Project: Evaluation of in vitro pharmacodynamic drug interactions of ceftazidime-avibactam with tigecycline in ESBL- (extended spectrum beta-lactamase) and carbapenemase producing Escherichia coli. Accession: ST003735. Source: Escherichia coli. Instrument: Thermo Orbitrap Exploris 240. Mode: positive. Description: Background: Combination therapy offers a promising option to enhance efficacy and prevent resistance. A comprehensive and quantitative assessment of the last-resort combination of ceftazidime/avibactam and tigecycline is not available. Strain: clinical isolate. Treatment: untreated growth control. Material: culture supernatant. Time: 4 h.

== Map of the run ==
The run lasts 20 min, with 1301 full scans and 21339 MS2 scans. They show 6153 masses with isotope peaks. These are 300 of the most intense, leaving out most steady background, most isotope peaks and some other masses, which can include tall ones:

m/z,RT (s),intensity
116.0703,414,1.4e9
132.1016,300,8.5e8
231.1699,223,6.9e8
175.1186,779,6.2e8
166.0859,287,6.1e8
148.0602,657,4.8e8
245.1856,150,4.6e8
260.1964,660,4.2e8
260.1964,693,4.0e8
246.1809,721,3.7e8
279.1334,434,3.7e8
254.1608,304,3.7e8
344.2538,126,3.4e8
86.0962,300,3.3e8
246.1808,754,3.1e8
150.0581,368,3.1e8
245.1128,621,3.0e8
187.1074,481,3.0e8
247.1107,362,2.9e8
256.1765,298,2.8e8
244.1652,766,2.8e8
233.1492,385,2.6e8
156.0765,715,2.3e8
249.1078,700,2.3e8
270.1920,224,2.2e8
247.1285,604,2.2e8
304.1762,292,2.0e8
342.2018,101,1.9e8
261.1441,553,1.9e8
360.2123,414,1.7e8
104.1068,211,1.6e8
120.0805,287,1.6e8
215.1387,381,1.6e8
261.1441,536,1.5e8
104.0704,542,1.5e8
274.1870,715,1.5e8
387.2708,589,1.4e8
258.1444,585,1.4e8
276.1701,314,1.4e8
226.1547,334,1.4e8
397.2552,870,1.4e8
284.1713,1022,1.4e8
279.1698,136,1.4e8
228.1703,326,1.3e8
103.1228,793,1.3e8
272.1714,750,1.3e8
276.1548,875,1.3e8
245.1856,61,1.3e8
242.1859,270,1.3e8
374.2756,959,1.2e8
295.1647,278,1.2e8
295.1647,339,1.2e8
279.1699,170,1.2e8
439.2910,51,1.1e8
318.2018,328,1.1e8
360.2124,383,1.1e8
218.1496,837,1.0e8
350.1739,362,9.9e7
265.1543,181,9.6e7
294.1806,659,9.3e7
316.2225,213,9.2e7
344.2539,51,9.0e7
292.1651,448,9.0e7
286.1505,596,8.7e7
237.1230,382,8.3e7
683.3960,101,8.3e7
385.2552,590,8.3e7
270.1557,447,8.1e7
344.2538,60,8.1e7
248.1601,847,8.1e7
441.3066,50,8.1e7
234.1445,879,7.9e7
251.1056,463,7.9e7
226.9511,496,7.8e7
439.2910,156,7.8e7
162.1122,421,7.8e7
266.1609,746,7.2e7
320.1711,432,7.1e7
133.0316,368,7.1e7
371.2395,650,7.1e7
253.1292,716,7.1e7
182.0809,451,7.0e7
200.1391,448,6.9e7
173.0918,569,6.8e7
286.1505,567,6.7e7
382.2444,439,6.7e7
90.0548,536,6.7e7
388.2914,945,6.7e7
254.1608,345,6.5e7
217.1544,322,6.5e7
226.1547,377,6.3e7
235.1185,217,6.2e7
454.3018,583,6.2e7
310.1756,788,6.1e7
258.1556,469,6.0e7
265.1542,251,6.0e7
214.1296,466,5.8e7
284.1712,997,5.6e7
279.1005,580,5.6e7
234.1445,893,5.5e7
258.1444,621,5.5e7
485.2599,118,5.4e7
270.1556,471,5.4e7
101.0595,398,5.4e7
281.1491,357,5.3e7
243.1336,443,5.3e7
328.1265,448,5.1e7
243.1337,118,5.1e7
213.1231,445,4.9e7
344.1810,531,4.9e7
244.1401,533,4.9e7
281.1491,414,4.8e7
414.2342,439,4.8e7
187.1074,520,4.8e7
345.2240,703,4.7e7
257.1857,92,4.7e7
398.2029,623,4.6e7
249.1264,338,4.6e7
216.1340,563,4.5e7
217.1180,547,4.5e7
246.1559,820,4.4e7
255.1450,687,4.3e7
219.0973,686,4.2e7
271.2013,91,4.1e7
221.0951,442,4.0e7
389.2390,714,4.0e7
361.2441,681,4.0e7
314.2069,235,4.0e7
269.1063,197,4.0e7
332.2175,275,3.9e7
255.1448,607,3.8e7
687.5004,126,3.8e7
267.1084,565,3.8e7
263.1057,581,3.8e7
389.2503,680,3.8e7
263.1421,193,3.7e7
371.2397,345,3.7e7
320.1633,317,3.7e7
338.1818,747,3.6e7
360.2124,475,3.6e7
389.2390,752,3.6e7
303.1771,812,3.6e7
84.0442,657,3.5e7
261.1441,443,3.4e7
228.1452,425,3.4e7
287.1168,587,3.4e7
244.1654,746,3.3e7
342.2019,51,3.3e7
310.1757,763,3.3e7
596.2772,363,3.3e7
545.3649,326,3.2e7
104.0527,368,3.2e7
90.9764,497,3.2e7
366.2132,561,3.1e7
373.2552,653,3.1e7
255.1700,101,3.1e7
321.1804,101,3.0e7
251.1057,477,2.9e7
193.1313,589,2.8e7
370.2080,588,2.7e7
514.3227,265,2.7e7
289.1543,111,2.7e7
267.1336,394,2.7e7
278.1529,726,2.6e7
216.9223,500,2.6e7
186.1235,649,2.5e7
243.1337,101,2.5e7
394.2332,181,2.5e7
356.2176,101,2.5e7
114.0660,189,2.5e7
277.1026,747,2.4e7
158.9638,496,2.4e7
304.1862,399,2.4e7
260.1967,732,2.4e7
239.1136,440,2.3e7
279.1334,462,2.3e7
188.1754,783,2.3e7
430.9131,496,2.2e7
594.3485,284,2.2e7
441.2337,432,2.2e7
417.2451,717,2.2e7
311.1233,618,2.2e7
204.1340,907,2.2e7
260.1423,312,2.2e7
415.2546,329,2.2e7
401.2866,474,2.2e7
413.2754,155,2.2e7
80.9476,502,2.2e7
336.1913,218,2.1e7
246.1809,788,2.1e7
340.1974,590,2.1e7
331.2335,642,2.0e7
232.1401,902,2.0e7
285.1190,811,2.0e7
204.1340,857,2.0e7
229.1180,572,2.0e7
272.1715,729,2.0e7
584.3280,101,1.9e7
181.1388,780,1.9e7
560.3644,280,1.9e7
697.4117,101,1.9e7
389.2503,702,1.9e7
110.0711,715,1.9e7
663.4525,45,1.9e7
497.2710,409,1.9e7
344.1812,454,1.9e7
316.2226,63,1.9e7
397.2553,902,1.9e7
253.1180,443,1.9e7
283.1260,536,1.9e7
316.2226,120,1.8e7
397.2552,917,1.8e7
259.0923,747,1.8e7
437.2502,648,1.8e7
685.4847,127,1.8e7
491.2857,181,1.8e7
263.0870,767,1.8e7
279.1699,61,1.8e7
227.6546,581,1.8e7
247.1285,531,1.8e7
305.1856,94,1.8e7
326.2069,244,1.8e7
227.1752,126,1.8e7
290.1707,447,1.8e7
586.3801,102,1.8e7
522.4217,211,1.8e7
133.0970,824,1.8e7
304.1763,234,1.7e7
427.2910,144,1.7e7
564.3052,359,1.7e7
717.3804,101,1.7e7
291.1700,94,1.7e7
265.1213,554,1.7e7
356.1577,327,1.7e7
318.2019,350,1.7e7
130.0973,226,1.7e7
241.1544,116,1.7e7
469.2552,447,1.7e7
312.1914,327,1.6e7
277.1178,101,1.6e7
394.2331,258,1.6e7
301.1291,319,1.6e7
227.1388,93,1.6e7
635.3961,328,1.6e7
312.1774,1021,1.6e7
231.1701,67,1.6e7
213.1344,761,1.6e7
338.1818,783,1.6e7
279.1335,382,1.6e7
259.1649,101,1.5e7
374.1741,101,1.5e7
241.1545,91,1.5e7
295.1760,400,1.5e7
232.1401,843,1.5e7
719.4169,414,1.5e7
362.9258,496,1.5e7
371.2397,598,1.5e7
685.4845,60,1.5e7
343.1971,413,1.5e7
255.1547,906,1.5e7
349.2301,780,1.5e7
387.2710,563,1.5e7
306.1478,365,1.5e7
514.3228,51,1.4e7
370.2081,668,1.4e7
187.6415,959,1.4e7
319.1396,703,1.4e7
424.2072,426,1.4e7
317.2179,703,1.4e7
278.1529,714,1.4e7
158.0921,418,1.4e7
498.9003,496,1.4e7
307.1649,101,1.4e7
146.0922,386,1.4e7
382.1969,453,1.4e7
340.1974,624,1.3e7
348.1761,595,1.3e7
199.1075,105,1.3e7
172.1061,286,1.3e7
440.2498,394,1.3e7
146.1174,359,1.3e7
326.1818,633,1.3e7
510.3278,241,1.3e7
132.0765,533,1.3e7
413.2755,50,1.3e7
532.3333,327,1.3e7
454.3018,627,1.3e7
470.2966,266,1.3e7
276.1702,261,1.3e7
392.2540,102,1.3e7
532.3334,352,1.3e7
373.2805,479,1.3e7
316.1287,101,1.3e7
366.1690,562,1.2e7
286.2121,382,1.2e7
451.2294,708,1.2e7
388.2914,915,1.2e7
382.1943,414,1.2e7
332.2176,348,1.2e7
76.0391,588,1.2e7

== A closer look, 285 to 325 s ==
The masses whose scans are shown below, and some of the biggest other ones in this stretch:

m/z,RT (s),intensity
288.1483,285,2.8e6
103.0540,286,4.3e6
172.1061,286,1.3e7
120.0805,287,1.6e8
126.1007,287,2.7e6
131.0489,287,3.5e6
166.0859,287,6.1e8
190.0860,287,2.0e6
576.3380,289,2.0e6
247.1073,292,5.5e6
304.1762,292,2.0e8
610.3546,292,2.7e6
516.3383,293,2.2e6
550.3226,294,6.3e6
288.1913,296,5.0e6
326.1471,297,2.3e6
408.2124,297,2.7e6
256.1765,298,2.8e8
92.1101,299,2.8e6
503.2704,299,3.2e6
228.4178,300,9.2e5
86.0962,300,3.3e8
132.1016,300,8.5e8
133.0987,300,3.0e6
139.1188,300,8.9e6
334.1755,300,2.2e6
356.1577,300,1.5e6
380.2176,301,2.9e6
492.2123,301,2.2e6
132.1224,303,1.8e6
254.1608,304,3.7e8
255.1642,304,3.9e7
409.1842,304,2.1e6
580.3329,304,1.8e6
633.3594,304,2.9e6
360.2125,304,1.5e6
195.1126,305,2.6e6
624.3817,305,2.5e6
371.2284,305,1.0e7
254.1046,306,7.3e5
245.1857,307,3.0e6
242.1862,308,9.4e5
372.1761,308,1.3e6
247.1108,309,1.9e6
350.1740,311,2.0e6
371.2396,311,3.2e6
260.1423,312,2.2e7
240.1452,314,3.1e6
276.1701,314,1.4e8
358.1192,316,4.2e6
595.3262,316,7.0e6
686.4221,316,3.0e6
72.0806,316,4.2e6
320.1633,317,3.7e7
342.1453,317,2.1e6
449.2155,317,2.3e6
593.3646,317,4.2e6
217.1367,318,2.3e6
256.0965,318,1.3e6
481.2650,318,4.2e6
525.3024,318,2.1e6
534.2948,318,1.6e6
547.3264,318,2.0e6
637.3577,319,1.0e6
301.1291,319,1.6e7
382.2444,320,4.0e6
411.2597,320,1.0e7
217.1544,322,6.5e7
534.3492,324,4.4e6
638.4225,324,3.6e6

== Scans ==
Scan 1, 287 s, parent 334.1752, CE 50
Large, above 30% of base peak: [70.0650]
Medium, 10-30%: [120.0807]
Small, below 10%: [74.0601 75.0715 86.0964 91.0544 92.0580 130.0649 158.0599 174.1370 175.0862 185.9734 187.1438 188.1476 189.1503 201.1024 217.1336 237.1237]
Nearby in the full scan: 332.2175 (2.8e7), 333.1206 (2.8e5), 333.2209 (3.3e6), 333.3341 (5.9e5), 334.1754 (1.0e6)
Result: [M+H]+ of C17H23N3O4; a weak lead is Pro-Phe-Ala, CC(NC(=O)C(Cc1ccccc1)NC(=O)C1CCCN1)C(=O)O or something close to it.
Peak assignments:
70.0650: C4H8N+
86.0964: C5H12N+
120.0807: C8H10N+
158.0599: C10H8NO+
187.1438: C9H19N2O2+
201.1024: C12H13N2O+
217.1336: C13H17N2O+

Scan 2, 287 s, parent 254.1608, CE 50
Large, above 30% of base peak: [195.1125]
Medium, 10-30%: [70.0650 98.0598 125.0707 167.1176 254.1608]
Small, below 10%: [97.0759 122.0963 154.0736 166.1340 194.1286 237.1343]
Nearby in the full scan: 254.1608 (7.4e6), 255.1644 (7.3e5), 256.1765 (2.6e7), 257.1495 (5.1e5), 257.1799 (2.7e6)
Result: [M+H]+ of C11H19N5O2; a weak lead is Verpacamide A, NC(N)=NCCCC1NC(=O)C2CCCN2C1=O or something close to it. Class: Carboxylic acids and derivatives.
Peak assignments:
70.0650: C4H8N+
98.0598: C5H8NO+
125.0707: C6H9N2O+
167.1176: C9H15N2O+
194.1286: C10H16N3O+
195.1125: C10H15N2O2+
254.1608: precursor

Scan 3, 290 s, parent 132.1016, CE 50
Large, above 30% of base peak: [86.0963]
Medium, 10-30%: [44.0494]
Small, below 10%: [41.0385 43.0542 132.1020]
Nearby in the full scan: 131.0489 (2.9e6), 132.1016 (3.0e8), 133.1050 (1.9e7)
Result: [M+H]+ of C6H13NO2; probably Leucine, CC(C)CC(N)C(=O)O or a near isomer. Class: Carboxylic acids and derivatives.
Peak assignments:
44.0494: C2H6N+
86.0963: C5H12N+
132.1020: precursor

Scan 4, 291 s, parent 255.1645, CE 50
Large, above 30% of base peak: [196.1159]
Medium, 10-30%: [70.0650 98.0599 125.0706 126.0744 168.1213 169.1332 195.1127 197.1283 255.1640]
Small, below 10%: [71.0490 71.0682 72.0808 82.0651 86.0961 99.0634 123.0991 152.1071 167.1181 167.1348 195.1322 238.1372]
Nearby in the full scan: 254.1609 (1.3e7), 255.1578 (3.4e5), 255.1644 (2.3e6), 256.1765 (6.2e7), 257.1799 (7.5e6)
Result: The ion is C11H20N5O2+. The selected precursor is its M+1 isotope peak.

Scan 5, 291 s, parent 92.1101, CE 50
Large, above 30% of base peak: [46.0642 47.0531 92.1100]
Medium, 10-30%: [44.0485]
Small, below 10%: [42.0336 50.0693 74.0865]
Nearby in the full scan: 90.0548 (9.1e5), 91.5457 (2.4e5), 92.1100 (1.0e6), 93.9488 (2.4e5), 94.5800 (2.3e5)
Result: Neutral losses: C2H7N to 47.0531.

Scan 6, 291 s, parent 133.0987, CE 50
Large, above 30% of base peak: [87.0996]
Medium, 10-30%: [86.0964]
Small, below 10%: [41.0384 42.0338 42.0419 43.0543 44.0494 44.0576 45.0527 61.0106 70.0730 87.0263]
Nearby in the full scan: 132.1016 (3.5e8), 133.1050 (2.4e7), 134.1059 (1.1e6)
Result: Fragments with one fitting formula: 86.0964 C5H12N+, 44.0494 C2H6N+. Commonly read as 86.0964 (leucine or isoleucine immonium), though other structures fit. The spectrum may be mixed.

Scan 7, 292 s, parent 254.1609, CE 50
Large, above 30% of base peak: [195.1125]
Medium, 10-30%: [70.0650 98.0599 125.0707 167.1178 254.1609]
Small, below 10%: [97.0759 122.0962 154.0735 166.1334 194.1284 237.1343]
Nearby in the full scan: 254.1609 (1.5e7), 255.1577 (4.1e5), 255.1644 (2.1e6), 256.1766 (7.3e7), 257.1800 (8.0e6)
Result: [M+H]+ of C11H19N5O2; a weak lead is Verpacamide A, NC(N)=NCCCC1NC(=O)C2CCCN2C1=O or something close to it. Class: Carboxylic acids and derivatives.
Peak assignments:
70.0650: C4H8N+
98.0599: C5H8NO+
125.0707: C6H9N2O+
167.1178: C9H15N2O+
194.1284: C10H16N3O+
195.1125: C10H15N2O2+
254.1609: precursor

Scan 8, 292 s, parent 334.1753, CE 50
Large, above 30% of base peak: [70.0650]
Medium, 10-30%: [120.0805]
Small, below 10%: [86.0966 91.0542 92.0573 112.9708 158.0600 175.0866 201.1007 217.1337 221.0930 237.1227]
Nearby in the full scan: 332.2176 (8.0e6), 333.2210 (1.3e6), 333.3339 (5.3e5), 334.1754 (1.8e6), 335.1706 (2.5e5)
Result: [M+H]+ of C17H23N3O4; a weak lead is Pro-Phe-Ala, CC(NC(=O)C(Cc1ccccc1)NC(=O)C1CCCN1)C(=O)O or something close to it.
Peak assignments:
70.0650: C4H8N+
120.0805: C8H10N+
175.0866: C10H11N2O+
217.1337: C13H17N2O+
237.1227: C12H17N2O3+

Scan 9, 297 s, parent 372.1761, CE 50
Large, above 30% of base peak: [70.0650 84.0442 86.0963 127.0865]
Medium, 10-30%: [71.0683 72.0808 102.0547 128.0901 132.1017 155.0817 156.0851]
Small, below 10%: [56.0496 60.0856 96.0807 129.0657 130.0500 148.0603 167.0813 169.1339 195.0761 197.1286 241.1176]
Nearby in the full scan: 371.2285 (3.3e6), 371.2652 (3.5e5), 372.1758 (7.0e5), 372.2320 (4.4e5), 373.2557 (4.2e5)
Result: The ion is C16H26N3O7+.
Peak assignments:
56.0496: C3H6N+
70.0650: C4H8N+
72.0808: C4H10N+
84.0442: C4H6NO+
86.0963: C5H12N+
96.0807: C6H10N+
102.0547: C4H8NO2+
127.0865: C6H11N2O+
129.0657: C5H9N2O2+
130.0500: C5H8NO3+
132.1017: C6H14NO2+
148.0603: C5H10NO4+
155.0817: C7H11N2O2+
167.0813: C8H11N2O2+
195.0761: C9H11N2O3+
197.1286: C10H17N2O2+

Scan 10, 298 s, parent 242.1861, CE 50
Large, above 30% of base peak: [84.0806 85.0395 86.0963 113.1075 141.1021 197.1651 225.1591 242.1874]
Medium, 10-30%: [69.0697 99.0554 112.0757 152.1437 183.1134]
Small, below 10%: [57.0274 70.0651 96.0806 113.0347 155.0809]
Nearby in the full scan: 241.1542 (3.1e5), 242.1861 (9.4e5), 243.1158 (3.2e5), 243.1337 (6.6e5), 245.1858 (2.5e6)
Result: C12H24N3O2+; most likely C12H23N3O2 as [M+H]+. No structure assigned.
Peak assignments:
69.0697: C5H9+
70.0651: C4H8N+
84.0806: C5H10N+
85.0395: C3H5N2O+
86.0963: C5H12N+
96.0806: C6H10N+
99.0554: C4H7N2O+
112.0757: C6H10NO+
113.0347: C4H5N2O2+
113.1075: C6H13N2+
141.1021: C7H13N2O+
152.1437: C10H18N+
155.0809: C7H11N2O2+
183.1134: C9H15N2O2+
197.1651: C11H21N2O+
225.1591: C12H21N2O2+
242.1874: precursor
Structure candidates for C12H23N3O2 [M+H]+, most likely first:
3-(4-aminobutyl)-6-(2-methylpropyl)piperazine-2,5-dione, CC(C)CC1NC(=O)C(CCCCN)NC1=O, p=0.34
3-(4-aminobutyl)-6-[(2S)-butan-2-yl]piperazine-2,5-dione, CCC(C)C1NC(=O)C(CCCCN)NC1=O (in silico), p=0.12
not listed, p=0.54

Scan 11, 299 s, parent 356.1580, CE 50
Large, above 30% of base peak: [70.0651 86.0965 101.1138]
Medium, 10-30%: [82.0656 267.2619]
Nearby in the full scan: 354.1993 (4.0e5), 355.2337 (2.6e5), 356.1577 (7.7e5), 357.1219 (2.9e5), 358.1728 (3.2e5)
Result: This mass peaks at the same time as that of scan 1, and the two masses fit one molecule, C17H23N3O4, as [M+H]+ there and [M+Na]+ here. [M+Na]+ of C17H23N3O4; a weak lead is Pro-Phe-Ala, CC(NC(=O)C(Cc1ccccc1)NC(=O)C1CCCN1)C(=O)O or something close to it. Another ion of the same compound would help confirm this.
Peak assignments:
70.0651: C4H8N+
82.0656: C5H8N+
86.0965: C5H12N+

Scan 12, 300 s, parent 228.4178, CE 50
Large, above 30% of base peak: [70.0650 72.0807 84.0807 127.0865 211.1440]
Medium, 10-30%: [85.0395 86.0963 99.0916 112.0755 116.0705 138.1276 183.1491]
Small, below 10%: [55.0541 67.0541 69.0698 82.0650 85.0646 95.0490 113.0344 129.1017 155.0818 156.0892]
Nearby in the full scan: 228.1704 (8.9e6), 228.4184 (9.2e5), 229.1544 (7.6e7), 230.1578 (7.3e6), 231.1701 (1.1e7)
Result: No confident match or formula. The spectrum may be mixed.

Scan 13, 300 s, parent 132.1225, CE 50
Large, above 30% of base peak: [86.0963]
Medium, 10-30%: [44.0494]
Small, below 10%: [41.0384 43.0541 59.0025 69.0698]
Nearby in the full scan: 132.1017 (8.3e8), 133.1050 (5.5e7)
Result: Unassigned. The spectrum may be mixed.

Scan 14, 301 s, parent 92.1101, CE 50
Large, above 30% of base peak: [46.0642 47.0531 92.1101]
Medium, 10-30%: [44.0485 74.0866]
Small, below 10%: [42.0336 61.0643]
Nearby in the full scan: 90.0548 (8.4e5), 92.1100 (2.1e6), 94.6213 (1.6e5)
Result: Neutral losses: C2H7N to 47.0531.

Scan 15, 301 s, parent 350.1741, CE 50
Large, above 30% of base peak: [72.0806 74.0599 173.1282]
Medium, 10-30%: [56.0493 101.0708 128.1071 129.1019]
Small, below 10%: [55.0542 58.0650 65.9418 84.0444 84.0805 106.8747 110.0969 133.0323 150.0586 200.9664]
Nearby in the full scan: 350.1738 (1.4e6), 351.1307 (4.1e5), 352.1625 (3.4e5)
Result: [M+H]+ of C14H27N3O5S; a weak lead is Thr-Val-Met, CSCCC(NC(=O)C(NC(=O)C(N)C(C)O)C(C)C)C(=O)O or something close to it. Class: Carboxylic acids and derivatives.
Peak assignments:
55.0542: C4H7+
56.0493: C3H6N+
58.0650: C3H8N+
72.0806: C4H10N+
74.0599: C3H8NO+
84.0444: C4H6NO+
84.0805: C5H10N+
101.0708: C4H9N2O+
110.0969: C7H12N+
128.1071: C7H14NO+
129.1019: C6H13N2O+
133.0323: C5H9O2S+
150.0586: C5H12NO2S+
173.1282: C8H17N2O2+

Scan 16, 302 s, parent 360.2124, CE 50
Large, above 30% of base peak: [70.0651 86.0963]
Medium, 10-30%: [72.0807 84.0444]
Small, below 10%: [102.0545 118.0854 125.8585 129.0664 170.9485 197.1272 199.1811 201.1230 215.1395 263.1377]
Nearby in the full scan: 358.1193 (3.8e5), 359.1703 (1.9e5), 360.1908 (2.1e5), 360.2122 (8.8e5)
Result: C16H30N3O6+; most likely C16H29N3O6 as [M+H]+. No structure assigned.
Peak assignments:
70.0651: C4H8N+
72.0807: C4H10N+
84.0444: C4H6NO+
86.0963: C5H12N+
102.0545: C4H8NO2+
118.0854: C5H12NO2+
129.0664: C5H9N2O2+
199.1811: C11H23N2O+
201.1230: C9H17N2O3+
215.1395: C10H19N2O3+

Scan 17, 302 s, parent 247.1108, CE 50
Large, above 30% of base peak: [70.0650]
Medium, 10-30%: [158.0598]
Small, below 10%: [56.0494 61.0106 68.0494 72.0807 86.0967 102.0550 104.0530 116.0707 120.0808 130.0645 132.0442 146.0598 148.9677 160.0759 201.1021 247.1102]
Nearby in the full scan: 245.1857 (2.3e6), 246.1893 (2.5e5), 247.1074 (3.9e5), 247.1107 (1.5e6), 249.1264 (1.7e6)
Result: [M+H]+ of C10H18N2O3S; probably Methionylproline, CSCCC(N)C(=O)N1CCCC1C(=O)O or a near isomer. Class: Carboxylic acids and derivatives.
Peak assignments:
56.0494: C3H6N+
70.0650: C4H8N+
116.0707: C5H10NO2+
130.0645: C9H8N+
160.0759: C10H10NO+
247.1102: precursor

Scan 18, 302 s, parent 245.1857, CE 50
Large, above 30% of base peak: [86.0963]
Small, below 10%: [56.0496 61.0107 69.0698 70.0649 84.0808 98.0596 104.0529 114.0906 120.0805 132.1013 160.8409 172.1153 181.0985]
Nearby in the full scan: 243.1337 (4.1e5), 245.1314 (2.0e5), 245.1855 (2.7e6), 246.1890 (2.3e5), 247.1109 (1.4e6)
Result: [M+H]+ of C12H24N2O3; a weak lead is H-Leu-Ile-OH, CCC(C)C(NC(=O)C(N)CC(C)C)C(=O)O or something close to it. Class: Carboxylic acids and derivatives.
Peak assignments:
69.0698: C5H9+
70.0649: C4H8N+
86.0963: C5H12N+

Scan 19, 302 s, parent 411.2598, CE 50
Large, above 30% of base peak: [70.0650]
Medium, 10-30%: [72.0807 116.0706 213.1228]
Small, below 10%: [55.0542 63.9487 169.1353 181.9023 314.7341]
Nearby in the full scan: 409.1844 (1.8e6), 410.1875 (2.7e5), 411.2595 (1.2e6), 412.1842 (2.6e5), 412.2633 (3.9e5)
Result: [M+H]+ of C20H34N4O5; a weak lead is CC(C)C(N)C(=O)NC(C(=O)N1CCCC1C(=O)N1CCCC1C(=O)O)C(C)C or something close to it. Class: Polypeptides.
Peak assignments:
70.0650: C4H8N+
72.0807: C4H10N+
116.0706: C5H10NO2+
213.1228: C10H17N2O3+
Structure candidates for C20H34N4O5 [M+H]+, most likely first:
CC(C)C(N)C(=O)NC(C(=O)N1CCCC1C(=O)N1CCCC1C(=O)O)C(C)C, p=0.49
not listed, p=0.51

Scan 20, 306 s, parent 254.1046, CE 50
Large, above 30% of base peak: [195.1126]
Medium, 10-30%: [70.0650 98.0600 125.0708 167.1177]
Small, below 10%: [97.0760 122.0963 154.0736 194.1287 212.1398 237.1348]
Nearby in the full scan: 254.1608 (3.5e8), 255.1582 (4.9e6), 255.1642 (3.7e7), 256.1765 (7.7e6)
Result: Fragments with one fitting formula: 167.1177 C9H15N2O+, 125.0708 C6H9N2O+, 98.0600 C5H8NO+, 70.0650 C4H8N+. Commonly read as 70.0650 (proline immonium), though other structures fit. The spectrum may be mixed.

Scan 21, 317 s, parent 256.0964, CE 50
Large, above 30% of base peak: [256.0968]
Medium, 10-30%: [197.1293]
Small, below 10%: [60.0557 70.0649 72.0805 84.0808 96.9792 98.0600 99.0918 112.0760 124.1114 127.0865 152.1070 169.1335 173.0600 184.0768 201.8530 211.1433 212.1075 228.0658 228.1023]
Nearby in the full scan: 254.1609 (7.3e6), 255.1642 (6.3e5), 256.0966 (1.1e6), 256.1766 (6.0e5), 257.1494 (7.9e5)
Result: Best ion formula, uncertain: C15H14NO3+. This spectrum alone may not be enough to confirm it.

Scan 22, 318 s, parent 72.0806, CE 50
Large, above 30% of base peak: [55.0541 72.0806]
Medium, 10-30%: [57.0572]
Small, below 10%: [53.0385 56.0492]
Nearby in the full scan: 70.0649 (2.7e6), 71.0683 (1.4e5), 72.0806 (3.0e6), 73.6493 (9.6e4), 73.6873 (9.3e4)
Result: The ion is C4H10N+. May be an in-source fragment.
Peak assignments:
55.0541: C4H7+
72.0806: precursor

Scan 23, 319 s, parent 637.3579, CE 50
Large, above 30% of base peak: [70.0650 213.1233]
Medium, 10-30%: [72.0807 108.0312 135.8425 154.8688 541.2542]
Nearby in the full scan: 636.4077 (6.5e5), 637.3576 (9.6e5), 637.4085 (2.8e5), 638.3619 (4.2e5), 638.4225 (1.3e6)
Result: Fragments with one fitting formula: 72.0807 C4H10N+, 70.0650 C4H8N+. Commonly read as 70.0650 (proline immonium), though other structures fit.

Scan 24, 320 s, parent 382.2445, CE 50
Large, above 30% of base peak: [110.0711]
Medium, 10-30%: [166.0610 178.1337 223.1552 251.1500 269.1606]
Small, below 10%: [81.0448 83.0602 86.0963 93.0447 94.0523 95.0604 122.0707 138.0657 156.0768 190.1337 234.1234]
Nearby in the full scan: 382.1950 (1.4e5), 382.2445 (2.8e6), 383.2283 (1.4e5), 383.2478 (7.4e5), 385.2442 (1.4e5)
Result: C18H32N5O4+; most likely C18H31N5O4 as [M+H]+. No structure assigned.
Peak assignments:
83.0602: C4H7N2+
86.0963: C5H12N+
93.0447: C5H5N2+
95.0604: C5H7N2+
110.0711: C5H8N3+
166.0610: C7H8N3O2+
178.1337: C10H16N3+
223.1552: C11H19N4O+
234.1234: C12H16N3O2+
251.1500: C12H19N4O2+
269.1606: C12H21N4O3+
Structure candidates for C18H31N5O4 [M+H]+, most likely first:
CC(C)CC(N)C(=O)NC(Cc1cnc[nH]1)C(=O)NC(CC(C)C)C(=O)O, p=0.15
CCC(C)C(NC(=O)C(Cc1cnc[nH]1)NC(=O)C(N)CC(C)C)C(=O)O, p=0.09
CCC(C)C(N)C(=O)NC(Cc1cnc[nH]1)C(=O)NC(CC(C)C)C(=O)O, p=0.05
CCC(C)C(N)C(=O)NC(Cc1cnc[nH]1)C(=O)NC(C(=O)O)C(C)CC, p=0.04
not listed, p=0.67

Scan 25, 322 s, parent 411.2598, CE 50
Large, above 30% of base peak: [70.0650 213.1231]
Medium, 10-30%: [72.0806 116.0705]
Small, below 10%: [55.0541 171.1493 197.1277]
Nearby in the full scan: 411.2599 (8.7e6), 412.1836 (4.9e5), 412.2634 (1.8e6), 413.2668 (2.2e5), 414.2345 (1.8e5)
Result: [M+H]+ of C20H34N4O5; a weak lead is CC(C)C(N)C(=O)NC(C(=O)N1CCCC1C(=O)N1CCCC1C(=O)O)C(C)C or something close to it. Class: Polypeptides.
Peak assignments:
70.0650: C4H8N+
72.0806: C4H10N+
116.0705: C5H10NO2+
171.1493: C9H19N2O+
213.1231: C10H17N2O3+

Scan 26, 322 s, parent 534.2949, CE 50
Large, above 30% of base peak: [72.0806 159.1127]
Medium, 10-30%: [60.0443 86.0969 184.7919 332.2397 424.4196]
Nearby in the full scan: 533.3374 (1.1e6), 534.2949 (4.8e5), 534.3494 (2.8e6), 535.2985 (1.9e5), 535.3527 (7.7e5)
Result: Fragments with one fitting formula: 159.1127 C7H15N2O2+, 72.0806 C4H10N+, 60.0443 C2H6NO+. Candidate ion formulas, none certain: C31H40N3O5+ 0.18; C23H44N5O7S+ 0.12. The spectrum may be mixed.

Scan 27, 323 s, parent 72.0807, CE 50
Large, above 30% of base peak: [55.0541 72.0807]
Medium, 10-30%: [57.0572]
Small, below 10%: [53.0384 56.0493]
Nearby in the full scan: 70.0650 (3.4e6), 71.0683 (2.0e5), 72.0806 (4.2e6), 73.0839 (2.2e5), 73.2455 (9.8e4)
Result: The ion is C4H10N+. May be an in-source fragment.
Peak assignments:
55.0541: C4H7+
72.0807: precursor

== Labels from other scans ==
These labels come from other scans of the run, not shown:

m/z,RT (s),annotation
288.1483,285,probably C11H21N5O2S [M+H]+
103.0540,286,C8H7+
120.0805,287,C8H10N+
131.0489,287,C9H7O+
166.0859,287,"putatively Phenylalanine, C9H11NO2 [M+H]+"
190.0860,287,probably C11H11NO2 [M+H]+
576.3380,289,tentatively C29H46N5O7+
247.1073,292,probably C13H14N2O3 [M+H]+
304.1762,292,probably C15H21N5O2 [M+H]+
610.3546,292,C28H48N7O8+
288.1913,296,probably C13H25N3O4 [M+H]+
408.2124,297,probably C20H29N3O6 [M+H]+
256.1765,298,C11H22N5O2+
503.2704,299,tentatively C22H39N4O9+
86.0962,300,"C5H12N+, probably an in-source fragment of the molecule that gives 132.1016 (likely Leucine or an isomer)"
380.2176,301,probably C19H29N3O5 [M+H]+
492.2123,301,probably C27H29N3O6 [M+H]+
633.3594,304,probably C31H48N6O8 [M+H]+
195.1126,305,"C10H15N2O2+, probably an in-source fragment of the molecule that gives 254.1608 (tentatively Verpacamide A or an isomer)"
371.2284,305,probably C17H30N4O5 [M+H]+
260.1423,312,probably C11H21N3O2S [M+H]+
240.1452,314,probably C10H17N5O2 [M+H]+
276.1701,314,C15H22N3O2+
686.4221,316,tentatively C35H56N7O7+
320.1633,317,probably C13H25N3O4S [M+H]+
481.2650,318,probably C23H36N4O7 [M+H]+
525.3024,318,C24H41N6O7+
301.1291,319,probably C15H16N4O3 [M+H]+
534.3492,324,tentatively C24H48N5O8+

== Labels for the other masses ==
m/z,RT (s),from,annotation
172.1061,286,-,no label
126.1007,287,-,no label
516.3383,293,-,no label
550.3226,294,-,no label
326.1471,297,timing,probably [M+K]+ of the molecule that gives 288.1913 (C13H25N3O4)
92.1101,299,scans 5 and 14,no label
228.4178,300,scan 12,no label
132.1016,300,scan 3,"likely Leucine or an isomer, C6H13NO2 [M+H]+"
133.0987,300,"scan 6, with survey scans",probably an isotope peak of 132.1016
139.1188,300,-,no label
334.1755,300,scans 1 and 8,"tentatively Pro-Phe-Ala or an isomer, C17H23N3O4 [M+H]+"
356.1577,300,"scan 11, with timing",probably [M+Na]+ of the molecule that gives 334.1755 (tentatively Pro-Phe-Ala or an isomer)
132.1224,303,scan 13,no label
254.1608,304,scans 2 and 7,"tentatively Verpacamide A or an isomer, C11H19N5O2 [M+H]+"
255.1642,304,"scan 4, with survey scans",probably an isotope peak of 254.1608
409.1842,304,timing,probably [M+K]+ of the molecule that gives 371.2284 (C17H30N4O5)
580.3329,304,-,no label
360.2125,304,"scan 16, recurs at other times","probably C16H29N3O6 [M+H]+ (perhaps background, or a peak's tail)"
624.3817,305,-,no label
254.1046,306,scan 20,no label
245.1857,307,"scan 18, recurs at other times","tentatively H-Leu-Ile-OH or an isomer, C12H24N2O3 [M+H]+ (perhaps background, or a peak's tail)"
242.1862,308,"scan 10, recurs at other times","probably C12H23N3O2 [M+H]+ (perhaps background, or a peak's tail)"
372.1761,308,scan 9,C16H26N3O7+
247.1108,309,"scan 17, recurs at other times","likely Methionylproline or an isomer, C10H18N2O3S [M+H]+ (perhaps background, or a peak's tail)"
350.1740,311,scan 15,"tentatively Thr-Val-Met or an isomer, C14H27N3O5S [M+H]+"
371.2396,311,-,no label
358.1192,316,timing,probably [M+K]+ of the molecule that gives 320.1633 (C13H25N3O4S)
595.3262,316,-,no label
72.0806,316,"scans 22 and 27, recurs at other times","C4H10N+ (perhaps background, or a peak's tail)"
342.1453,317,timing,probably [M+Na]+ of the molecule that gives 320.1633 (C13H25N3O4S)
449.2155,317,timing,probably [M+K]+ of the molecule that gives 411.2597 (C20H34N4O5)
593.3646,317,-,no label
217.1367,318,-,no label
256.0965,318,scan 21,tentatively C15H14NO3+
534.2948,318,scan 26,no label
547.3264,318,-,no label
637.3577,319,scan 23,no label
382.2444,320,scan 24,probably C18H31N5O4 [M+H]+
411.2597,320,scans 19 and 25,"tentatively CC(C)C(N)C(=O)NC(C(=O)N1CCCC1C(=O)N1CCCC1C(=O)O)C(C)C or an isomer, C20H34N4O5 [M+H]+"
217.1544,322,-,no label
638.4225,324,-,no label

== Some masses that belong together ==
- At 296 s, 2 masses probably come from one molecule, C13H25N3O4: 288.1913 [M+H]+ and 326.1471 [M+K]+.
- At 300 s, 2 masses probably come from one molecule, likely Leucine or an isomer (C6H13NO2): 132.1016 [M+H]+ and 86.0962 fragment.
- At 300 s, 2 masses probably come from one molecule, tentatively Pro-Phe-Ala or an isomer (C17H23N3O4): 334.1755 [M+H]+ and 356.1577 [M+Na]+.
- At 304 s, 2 masses probably come from one molecule, tentatively Verpacamide A or an isomer (C11H19N5O2): 254.1608 [M+H]+ and 195.1126 fragment.
- At 305 s, 2 masses probably come from one molecule, C17H30N4O5: 371.2284 [M+H]+ and 409.1842 [M+K]+.
- At 317 s, 3 masses probably come from one molecule, C13H25N3O4S: 320.1633 [M+H]+, 342.1453 [M+Na]+ and 358.1192 [M+K]+.
- At 320 s, 2 masses probably come from one molecule, tentatively CC(C)C(N)C(=O)NC(C(=O)N1CCCC1C(=O)N1CCCC1C(=O)O)C(C)C or an isomer (C20H34N4O5): 411.2597 [M+H]+ and 449.2155 [M+K]+.